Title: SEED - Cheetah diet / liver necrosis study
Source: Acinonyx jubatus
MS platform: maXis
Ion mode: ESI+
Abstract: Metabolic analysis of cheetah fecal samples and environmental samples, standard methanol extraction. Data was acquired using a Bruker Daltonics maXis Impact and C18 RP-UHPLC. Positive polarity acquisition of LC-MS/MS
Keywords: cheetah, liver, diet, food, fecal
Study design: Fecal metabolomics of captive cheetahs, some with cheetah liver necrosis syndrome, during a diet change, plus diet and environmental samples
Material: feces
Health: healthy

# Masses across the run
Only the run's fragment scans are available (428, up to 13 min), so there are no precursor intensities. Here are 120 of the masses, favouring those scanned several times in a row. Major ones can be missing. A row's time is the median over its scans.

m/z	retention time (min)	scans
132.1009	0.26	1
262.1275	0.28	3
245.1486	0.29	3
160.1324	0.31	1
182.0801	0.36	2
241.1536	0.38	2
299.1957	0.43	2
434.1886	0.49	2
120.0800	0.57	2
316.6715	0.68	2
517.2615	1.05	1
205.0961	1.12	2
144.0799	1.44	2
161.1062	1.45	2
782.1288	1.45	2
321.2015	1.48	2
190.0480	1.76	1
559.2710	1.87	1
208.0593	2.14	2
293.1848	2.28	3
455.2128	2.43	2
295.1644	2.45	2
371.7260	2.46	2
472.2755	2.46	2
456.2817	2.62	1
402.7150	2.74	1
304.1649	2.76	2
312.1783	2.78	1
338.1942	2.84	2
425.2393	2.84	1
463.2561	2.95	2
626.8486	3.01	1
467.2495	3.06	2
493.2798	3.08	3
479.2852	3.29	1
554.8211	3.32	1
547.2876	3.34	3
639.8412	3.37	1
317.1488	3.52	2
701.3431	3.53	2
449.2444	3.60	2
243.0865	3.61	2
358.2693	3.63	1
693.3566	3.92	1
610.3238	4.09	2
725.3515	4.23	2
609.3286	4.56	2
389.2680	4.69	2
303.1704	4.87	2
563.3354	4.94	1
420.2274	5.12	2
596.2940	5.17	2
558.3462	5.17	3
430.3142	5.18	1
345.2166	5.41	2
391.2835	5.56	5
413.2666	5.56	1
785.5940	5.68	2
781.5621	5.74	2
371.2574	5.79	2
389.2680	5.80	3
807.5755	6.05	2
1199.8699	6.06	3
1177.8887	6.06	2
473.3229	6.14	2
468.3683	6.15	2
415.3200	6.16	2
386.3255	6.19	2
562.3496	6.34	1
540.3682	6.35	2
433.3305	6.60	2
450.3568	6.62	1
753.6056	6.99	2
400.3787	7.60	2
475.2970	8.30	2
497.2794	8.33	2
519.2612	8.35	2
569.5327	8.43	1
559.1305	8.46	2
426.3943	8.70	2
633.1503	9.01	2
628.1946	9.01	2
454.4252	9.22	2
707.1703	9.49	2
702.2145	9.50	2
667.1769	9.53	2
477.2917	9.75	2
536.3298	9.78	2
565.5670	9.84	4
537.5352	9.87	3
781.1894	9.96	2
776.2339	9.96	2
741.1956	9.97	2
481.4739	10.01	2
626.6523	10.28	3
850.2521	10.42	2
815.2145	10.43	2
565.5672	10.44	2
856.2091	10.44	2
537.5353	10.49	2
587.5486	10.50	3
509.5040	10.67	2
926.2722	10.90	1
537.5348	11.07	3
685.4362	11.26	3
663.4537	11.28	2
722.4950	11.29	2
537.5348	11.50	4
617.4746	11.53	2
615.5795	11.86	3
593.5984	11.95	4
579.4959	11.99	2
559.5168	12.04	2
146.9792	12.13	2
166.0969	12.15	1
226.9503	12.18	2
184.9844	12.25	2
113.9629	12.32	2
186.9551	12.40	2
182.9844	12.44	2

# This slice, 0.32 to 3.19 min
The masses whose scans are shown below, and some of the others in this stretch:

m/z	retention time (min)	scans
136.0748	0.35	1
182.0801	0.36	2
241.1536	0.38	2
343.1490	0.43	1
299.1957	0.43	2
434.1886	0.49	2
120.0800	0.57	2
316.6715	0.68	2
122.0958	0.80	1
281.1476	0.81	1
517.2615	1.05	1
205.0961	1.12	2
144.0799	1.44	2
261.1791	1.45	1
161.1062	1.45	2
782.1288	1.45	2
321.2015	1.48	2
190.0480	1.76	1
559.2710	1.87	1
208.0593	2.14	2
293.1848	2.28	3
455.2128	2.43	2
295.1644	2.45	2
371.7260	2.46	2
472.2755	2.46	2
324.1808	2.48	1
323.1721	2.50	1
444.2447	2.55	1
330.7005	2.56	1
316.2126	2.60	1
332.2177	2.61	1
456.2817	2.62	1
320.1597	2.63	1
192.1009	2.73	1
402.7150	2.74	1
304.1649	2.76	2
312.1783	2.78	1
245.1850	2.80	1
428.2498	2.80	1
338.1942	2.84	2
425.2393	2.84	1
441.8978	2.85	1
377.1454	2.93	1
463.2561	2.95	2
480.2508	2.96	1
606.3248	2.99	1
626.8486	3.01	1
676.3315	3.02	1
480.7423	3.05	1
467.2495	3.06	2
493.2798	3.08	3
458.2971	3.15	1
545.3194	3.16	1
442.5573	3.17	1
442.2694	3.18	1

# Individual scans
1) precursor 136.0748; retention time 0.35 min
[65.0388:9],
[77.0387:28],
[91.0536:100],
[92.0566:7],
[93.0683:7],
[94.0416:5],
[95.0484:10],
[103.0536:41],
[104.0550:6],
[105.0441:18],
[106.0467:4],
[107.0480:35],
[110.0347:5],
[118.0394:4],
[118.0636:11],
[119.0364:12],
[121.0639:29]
The ion is C8H10NO+. May be an in-source fragment. Confidence 1.00.
Fragment ions:
118.0636 C8H8N+
107.0480 C7H7O+
95.0484 C6H7O+
91.0536 C7H7+
77.0387 C6H5+
65.0388 C5H5+

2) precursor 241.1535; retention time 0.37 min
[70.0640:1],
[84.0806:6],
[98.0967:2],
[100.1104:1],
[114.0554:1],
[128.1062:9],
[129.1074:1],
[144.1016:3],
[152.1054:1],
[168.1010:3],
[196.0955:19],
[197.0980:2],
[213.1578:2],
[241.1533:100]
The ion is C12H21N2O3+. Confidence 0.95.
Fragment ions:
241.1533 precursor
213.1578 C11H21N2O2+
196.0955 C10H14NO3+
168.1010 C9H14NO2+
152.1054 C9H14NO+
144.1016 C7H14NO2+
128.1062 C7H14NO+
98.0967 C6H12N+
84.0806 C5H10N+
70.0640 C4H8N+

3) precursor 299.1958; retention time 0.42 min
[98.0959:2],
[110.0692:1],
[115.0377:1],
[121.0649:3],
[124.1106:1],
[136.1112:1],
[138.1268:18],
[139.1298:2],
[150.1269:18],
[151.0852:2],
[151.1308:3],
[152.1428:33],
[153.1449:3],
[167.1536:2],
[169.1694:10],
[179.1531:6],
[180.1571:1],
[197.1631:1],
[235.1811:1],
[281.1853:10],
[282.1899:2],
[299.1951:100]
Likely formula C15H26N2O4 ([M+H]+, ion C15H27N2O4+). Confidence 0.98. Class: Quinolizidines.
Chance of each structure for C15H26N2O4 [M+H]+:
O=C(O)CCC(O)C(=O)NCC1CCCN2CCCCC12 (in silico) 0.16
O=C(CC(O)CO)C(=O)NCC1CCCN2CCCCC12 (in silico) 0.03
not listed 0.81
Fragment ions:
299.1951 precursor
281.1853 C15H25N2O3+
197.1631 C11H21N2O+
179.1531 C11H19N2+
169.1694 C10H21N2+
167.1536 C10H19N2+
152.1428 C10H18N+
151.0852 C8H11N2O+
150.1269 C10H16N+
138.1268 C9H16N+
124.1106 C8H14N+
121.0649 C8H9O+
115.0377 C5H7O3+
98.0959 C6H12N+

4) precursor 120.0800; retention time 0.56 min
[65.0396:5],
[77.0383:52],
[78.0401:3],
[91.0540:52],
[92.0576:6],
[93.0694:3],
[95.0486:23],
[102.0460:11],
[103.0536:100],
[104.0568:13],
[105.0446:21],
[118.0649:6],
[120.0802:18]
The ion is C8H10N+. Confidence 1.00.
Fragment ions:
120.0802 precursor
103.0536 C8H7+
102.0460 C8H6+•
91.0540 C7H7+
77.0383 C6H5+

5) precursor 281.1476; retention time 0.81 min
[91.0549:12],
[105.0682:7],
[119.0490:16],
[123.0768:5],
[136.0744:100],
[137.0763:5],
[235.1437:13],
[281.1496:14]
Level 2: Tyrosyl-Valine | C14H20N2O4 | [M+H]+ | CC(C)C(NC(=O)C(N)Cc1ccc(O)cc1)C(=O)O. Belongs to Organic acids and derivatives / Carboxylic acids and derivatives.
Fragment ions:
281.1496 precursor
235.1437 C13H19N2O2+
136.0744 C8H10NO+ tyrosine immonium
119.0490 C8H7O+

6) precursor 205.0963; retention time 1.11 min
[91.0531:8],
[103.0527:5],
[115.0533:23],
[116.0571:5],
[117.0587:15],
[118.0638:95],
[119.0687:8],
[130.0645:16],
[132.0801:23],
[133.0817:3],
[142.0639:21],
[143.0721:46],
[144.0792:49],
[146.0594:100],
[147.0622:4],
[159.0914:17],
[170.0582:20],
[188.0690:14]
Level 2: Tryptophan | C11H12N2O2 | [M+H]+ | c1(CC(N)C(=O)O)c[nH]c2ccccc12.
Fragment ions:
188.0690 C11H10NO2+
170.0582 C11H8NO+
159.0914 C10H11N2+ tryptophan immonium
146.0594 C9H8NO+
144.0792 C10H10N+
143.0721 C10H9N+•
142.0639 C10H8N+
132.0801 C9H10N+
130.0645 C9H8N+ indolylmethyl (quinolinium)
118.0638 C8H8N+
115.0533 C9H7+
91.0531 C7H7+

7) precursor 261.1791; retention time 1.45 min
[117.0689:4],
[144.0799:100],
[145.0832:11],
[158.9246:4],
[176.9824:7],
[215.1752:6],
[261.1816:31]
Formula candidates: C12H25N2O4+ 0.42. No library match.

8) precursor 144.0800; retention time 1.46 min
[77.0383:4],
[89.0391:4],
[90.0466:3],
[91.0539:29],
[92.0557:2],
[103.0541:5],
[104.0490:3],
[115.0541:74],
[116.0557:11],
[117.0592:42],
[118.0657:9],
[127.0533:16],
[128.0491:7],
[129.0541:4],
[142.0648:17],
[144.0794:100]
The ion is C10H10N+. Confidence 1.00. Class: Indoles and derivatives.
Fragment ions:
144.0794 precursor
128.0491 C9H6N+
127.0533 C10H7+
115.0541 C9H7+
103.0541 C8H7+
91.0539 C7H7+
89.0391 C7H5+
77.0383 C6H5+

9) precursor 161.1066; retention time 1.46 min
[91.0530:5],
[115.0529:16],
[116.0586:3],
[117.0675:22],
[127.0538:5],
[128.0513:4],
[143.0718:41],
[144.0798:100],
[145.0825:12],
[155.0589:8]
[M+H]+ of C10H12N2, probably Tryptamine, NCCc1c[nH]c2ccccc12. Confidence 0.83. Class: Indoles and derivatives.
Chance of each structure for C10H12N2 [M+H]+:
Tryptamine, NCCc1c[nH]c2ccccc12 0.83
not listed 0.17
Fragment ions:
144.0798 C10H10N+
143.0718 C10H9N+•
115.0529 C9H7+
91.0530 C7H7+

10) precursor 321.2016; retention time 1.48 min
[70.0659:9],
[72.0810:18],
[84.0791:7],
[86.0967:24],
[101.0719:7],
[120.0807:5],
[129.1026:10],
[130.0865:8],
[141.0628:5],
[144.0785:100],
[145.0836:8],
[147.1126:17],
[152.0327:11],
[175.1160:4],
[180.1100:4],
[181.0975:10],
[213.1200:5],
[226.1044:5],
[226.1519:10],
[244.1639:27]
By mass alone: 86.0967 C5H12N+, 72.0810 C4H10N+. No confident formula. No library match.

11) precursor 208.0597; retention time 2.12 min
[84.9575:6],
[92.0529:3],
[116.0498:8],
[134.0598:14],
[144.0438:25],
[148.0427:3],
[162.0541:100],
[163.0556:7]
Likely formula C10H9NO4 ([M+H]+, ion C10H10NO4+). Confidence 1.00. Class: Indoles and derivatives.
Chance of each structure for C10H9NO4 [M+H]+:
2-(7-hydroxy-2-oxo-1,3-dihydroindol-3-yl)acetic acid, O=C(O)CC1C(=O)Nc2c(O)cccc21 0.14
2-(6-hydroxy-2-oxo-1,3-dihydroindol-3-yl)acetic acid, O=C(O)CC1C(=O)Nc2cc(O)ccc21 0.05
2-(5-hydroxy-2-oxo-1,3-dihydroindol-3-yl)acetic acid, O=C(O)CC1C(=O)Nc2ccc(O)cc21 (in silico) 0.03
not listed 0.78
Fragment ions:
162.0541 C9H8NO2+
144.0438 C9H6NO+
134.0598 C8H8NO+
116.0498 C8H6N+

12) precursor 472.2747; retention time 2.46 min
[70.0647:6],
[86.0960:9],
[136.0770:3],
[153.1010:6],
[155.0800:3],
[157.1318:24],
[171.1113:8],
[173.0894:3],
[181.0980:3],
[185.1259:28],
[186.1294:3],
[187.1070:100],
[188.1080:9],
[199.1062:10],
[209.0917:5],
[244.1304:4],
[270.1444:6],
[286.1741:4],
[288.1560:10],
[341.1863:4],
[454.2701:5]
Likely formula C21H37N5O7 ([M+H]+, ion C21H38N5O7+). Confidence 0.93. Class: Polypeptides.
Chance of each structure for C21H37N5O7 [M+H]+:
CC(C)CC(N)C(=O)NC(C)C(=O)NC(C(=O)N1CCCC1C(=O)NC(C)C(=O)O)C(C)O (in silico) 0.08
CCC(C)C(N)C(=O)NC(C)C(=O)NC(C(=O)N1CCCC1C(=O)NC(C)C(=O)O)C(C)O (in silico) 0.03
not listed 0.89
Fragment ions:
270.1444 C12H20N3O4+
209.0917 C10H13N2O3+
199.1062 C9H15N2O3+
187.1070 C8H15N2O3+
171.1113 C8H15N2O2+
153.1010 C8H13N2O+
86.0960 C5H12N+
70.0647 C4H8N+

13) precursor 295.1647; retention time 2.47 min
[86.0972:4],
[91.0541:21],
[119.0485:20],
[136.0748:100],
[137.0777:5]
C15H22N2O4, seen as [M+H]+. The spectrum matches H-Tyr-Leu-OH, CC(C)CC(NC(=O)C(N)Cc1ccc(O)cc1)C(=O)O (MSI level 2). Ambiguous: H-Tyr-Ile-OH (CCC(C)C(NC(=O)C(N)Cc1ccc(O)cc1)C(=O)O) fits too.
Fragment ions:
136.0748 C8H10NO+
119.0485 C8H7O+
91.0541 C7H7+

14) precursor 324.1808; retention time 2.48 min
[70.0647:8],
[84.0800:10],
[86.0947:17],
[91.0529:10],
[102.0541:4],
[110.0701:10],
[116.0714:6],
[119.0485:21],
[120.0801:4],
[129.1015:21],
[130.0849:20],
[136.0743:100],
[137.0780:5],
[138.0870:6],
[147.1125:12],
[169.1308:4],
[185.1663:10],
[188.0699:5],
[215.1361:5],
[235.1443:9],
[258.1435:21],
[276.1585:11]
By mass alone: 110.0701 C5H8N3+, 84.0800 C5H10N+, 70.0647 C4H8N+. No confident formula. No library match.

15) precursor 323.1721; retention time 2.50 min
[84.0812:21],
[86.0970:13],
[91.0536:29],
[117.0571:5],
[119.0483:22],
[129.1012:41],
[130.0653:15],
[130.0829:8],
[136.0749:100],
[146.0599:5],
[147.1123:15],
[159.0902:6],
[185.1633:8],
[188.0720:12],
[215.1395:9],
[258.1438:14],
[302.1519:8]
By mass alone: 159.0902 C10H11N2+, 147.1123 C6H15N2O2+, 130.0653 C9H8N+, 91.0536 C7H7+, 84.0812 C5H10N+. No confident formula. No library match.

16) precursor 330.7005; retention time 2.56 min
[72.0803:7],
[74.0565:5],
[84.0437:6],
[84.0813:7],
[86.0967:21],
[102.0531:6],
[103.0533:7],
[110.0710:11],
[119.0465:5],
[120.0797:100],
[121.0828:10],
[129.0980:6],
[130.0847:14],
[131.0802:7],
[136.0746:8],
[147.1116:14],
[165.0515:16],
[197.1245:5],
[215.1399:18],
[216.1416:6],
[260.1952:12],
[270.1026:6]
By mass alone: 120.0797 C8H10N+, 103.0533 C8H7+, 86.0967 C5H12N+, 84.0437 C4H6NO+, 72.0803 C4H10N+. No confident formula. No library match.

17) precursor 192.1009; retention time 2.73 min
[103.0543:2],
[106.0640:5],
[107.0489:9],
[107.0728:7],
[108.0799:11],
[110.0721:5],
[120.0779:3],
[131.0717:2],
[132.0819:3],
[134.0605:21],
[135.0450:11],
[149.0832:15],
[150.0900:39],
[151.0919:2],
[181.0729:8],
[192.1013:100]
The ion is C11H14NO2+. Confidence 1.00. Class: Pyridines and derivatives.
Fragment ions:
192.1013 precursor
150.0900 C9H12NO+
149.0832 C9H11NO+•
108.0799 C7H10N+
107.0728 C7H9N+•
107.0489 C7H7O+
106.0640 C7H8N+
103.0543 C8H7+

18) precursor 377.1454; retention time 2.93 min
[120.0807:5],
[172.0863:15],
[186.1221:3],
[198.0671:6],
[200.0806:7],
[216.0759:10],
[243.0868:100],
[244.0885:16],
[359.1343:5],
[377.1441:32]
Tentative: Riboflavin (C17H20N4O6, [M+H]+), Cc1cc2nc3c(=O)[nH]c(=O)nc-3n(CC(O)C(O)C(O)CO)c2cc1C, or a close isomer.
Fragment ions:
377.1441 precursor
359.1343 C17H19N4O5+
243.0868 C12H11N4O2+
200.0806 C11H10N3O+
172.0863 C10H10N3+

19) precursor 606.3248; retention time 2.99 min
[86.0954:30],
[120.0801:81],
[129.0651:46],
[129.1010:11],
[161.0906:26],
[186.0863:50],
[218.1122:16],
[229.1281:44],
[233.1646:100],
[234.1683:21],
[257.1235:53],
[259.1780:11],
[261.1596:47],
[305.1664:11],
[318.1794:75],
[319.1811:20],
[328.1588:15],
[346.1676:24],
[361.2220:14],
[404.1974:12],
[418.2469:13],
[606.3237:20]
Likely formula C28H43N7O8 ([M+H]+, ion C28H44N7O8+). Confidence 0.97. Class: Polypeptides.
Fragment ions:
606.3237 precursor
418.2469 C26H32N3O2+
346.1676 C8H24N7O8+
328.1588 C13H22N5O5+
318.1794 C17H24N3O3+
261.1596 C15H21N2O2+
257.1235 C10H17N4O4+
233.1646 C14H21N2O+
229.1281 C9H17N4O3+
218.1122 C8H16N3O4+
186.0863 C7H12N3O3+
161.0906 C6H13N2O3+
129.1010 C6H13N2O+
129.0651 C5H9N2O2+
120.0801 C8H10N+
86.0954 C5H12N+

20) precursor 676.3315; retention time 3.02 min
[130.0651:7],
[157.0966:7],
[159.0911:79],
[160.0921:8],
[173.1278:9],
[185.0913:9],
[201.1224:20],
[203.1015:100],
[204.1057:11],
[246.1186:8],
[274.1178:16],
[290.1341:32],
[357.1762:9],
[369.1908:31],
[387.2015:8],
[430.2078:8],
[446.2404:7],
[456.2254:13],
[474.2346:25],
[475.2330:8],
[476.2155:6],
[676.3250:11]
Likely formula C31H45N7O10 ([M+H]+, ion C31H46N7O10+). Confidence 0.99. Class: Polypeptides.
Chance of each structure for C31H45N7O10 [M+H]+:
CC(C)C(N)C(=O)NC(C(=O)NC(Cc1c[nH]c2ccccc12)C(=O)NC(CO)C(=O)N1CCCC1C(=O)NC(CO)C(=O)O)C(C)O (in silico) 0.19
not listed 0.81
Fragment ions:
676.3250 precursor
446.2404 C27H32N3O3+
357.1762 C15H25N4O6+
274.1178 C14H16N3O3+
246.1186 C8H16N5O4+
203.1015 C8H15N2O4+
201.1224 C9H17N2O3+
185.0913 C8H13N2O3+
173.1278 C8H17N2O2+
159.0911 C10H11N2+
157.0966 C7H13N2O2+
130.0651 C9H8N+

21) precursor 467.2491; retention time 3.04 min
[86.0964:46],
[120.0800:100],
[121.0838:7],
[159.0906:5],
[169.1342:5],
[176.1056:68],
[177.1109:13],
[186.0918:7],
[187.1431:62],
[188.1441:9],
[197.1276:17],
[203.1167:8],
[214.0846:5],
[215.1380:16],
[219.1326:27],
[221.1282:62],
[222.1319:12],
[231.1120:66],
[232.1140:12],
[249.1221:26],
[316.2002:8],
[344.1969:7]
Likely formula C22H34N4O7 ([M+H]+, ion C22H35N4O7+). Confidence 1.00. Class: Polypeptides.
Chance of each structure for C22H34N4O7 [M+H]+:
CC(C)CC(NC(=O)C(NC(=O)C(N)Cc1ccccc1)C(C)O)C(=O)NC(CO)C(=O)O (in silico) 0.16
CCC(C)C(NC(=O)C(NC(=O)C(N)Cc1ccccc1)C(C)O)C(=O)NC(CO)C(=O)O (in silico) 0.07
not listed 0.77
Fragment ions:
316.2002 C18H26N3O2+
249.1221 C13H17N2O3+
231.1120 C13H15N2O2+
221.1282 C12H17N2O2+
219.1326 C9H19N2O4+
215.1380 C10H19N2O3+
214.0846 C13H12NO2+
203.1167 C12H15N2O+
197.1276 C10H17N2O2+
187.1431 C9H19N2O2+
176.1056 C11H14NO+
159.0906 C10H11N2+
120.0800 C8H10N+
86.0964 C5H12N+

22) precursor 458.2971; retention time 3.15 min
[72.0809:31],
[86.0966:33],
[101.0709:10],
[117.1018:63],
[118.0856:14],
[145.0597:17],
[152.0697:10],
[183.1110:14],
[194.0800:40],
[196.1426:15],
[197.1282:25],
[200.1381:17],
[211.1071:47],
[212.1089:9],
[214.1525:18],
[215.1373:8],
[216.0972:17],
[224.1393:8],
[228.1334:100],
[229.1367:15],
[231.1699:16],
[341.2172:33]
Likely formula C21H39N5O6 ([M+H]+, ion C21H40N5O6+). Confidence 0.97.
Chance of each structure for C21H39N5O6 [M+H]+:
CC(C)CC(NC(=O)C(CCC(N)=O)NC(=O)C(N)C(C)C)C(=O)NC(C(=O)O)C(C)C (in silico) 0.11
CCC(C)C(NC(=O)C(CCC(N)=O)NC(=O)C(N)C(C)C)C(=O)NC(C(=O)O)C(C)C (in silico) 0.03
not listed 0.86
Fragment ions:
341.2172 C16H29N4O4+
231.1699 C11H23N2O3+
228.1334 C10H18N3O3+
216.0972 C8H14N3O4+
215.1373 C10H19N2O3+
211.1071 C10H15N2O3+
200.1381 C9H18N3O2+
197.1282 C10H17N2O2+
196.1426 C10H18N3O+
194.0800 C10H12NO3+
152.0697 C8H10NO2+
145.0597 C5H9N2O3+
118.0856 C5H12NO2+
117.1018 C5H13N2O+
101.0709 C4H9N2O+
86.0966 C5H12N+
72.0809 C4H10N+

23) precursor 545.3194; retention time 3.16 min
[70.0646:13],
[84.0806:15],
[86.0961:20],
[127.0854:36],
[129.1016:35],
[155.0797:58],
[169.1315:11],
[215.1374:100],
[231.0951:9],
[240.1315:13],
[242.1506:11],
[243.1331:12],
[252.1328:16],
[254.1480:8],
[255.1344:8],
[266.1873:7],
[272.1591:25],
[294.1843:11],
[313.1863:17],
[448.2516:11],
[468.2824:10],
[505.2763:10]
By mass alone: 129.1016 C6H13N2O+, 86.0961 C5H12N+, 84.0806 C5H10N+, 70.0646 C4H8N+. No confident formula. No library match.

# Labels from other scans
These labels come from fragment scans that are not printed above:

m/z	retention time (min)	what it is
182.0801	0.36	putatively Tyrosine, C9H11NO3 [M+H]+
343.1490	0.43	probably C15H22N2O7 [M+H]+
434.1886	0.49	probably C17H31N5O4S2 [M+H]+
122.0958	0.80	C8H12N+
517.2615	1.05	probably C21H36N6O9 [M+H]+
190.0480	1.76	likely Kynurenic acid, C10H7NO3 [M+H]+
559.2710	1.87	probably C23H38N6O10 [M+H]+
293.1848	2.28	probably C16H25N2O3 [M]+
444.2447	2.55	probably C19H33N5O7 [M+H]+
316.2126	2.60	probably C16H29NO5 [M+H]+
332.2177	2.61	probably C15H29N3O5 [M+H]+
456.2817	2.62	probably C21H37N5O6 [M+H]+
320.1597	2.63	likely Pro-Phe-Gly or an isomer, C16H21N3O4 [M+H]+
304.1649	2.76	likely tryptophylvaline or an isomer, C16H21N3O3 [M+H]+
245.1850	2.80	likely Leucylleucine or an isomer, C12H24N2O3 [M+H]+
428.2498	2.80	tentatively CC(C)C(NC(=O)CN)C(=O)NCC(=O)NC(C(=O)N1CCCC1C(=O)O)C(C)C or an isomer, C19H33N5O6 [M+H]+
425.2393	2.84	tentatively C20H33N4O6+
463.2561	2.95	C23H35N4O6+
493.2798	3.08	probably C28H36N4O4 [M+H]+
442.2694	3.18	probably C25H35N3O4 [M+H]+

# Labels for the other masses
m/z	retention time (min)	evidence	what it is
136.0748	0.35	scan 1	C8H10NO+
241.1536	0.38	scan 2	C12H21N2O3+
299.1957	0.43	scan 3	probably C15H26N2O4 [M+H]+
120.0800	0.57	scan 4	C8H10N+
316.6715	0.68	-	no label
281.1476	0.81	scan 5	putatively Tyrosyl-Valine, C14H20N2O4 [M+H]+
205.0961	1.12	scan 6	putatively Tryptophan, C11H12N2O2 [M+H]+
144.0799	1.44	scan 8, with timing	probably [M+H-NH3]+ of the molecule that gives 161.1062 (likely Tryptamine)
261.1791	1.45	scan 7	no label
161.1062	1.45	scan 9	likely Tryptamine, C10H12N2 [M+H]+
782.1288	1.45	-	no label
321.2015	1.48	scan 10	no label
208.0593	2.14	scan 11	probably C10H9NO4 [M+H]+
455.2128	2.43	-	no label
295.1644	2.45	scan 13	putatively H-Tyr-Leu-OH or an isomer, C15H22N2O4 [M+H]+
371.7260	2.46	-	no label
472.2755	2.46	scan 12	probably C21H37N5O7 [M+H]+
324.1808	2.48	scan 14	no label
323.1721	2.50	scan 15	no label
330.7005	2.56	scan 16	no label
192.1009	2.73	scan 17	C11H14NO2+
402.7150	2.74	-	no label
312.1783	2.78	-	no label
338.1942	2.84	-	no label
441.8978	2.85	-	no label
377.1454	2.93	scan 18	tentatively Riboflavin or an isomer, C17H20N4O6 [M+H]+
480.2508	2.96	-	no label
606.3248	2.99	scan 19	probably C28H43N7O8 [M+H]+
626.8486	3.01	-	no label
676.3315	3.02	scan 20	probably C31H45N7O10 [M+H]+
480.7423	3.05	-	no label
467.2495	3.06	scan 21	probably C22H34N4O7 [M+H]+
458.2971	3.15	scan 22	probably C21H39N5O6 [M+H]+
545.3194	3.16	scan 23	no label
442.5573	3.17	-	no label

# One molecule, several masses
- At 1.45 min, 2 masses probably come from one molecule, likely Tryptamine (C10H12N2): 161.1062 [M+H]+ and 144.0799 [M+H-NH3]+.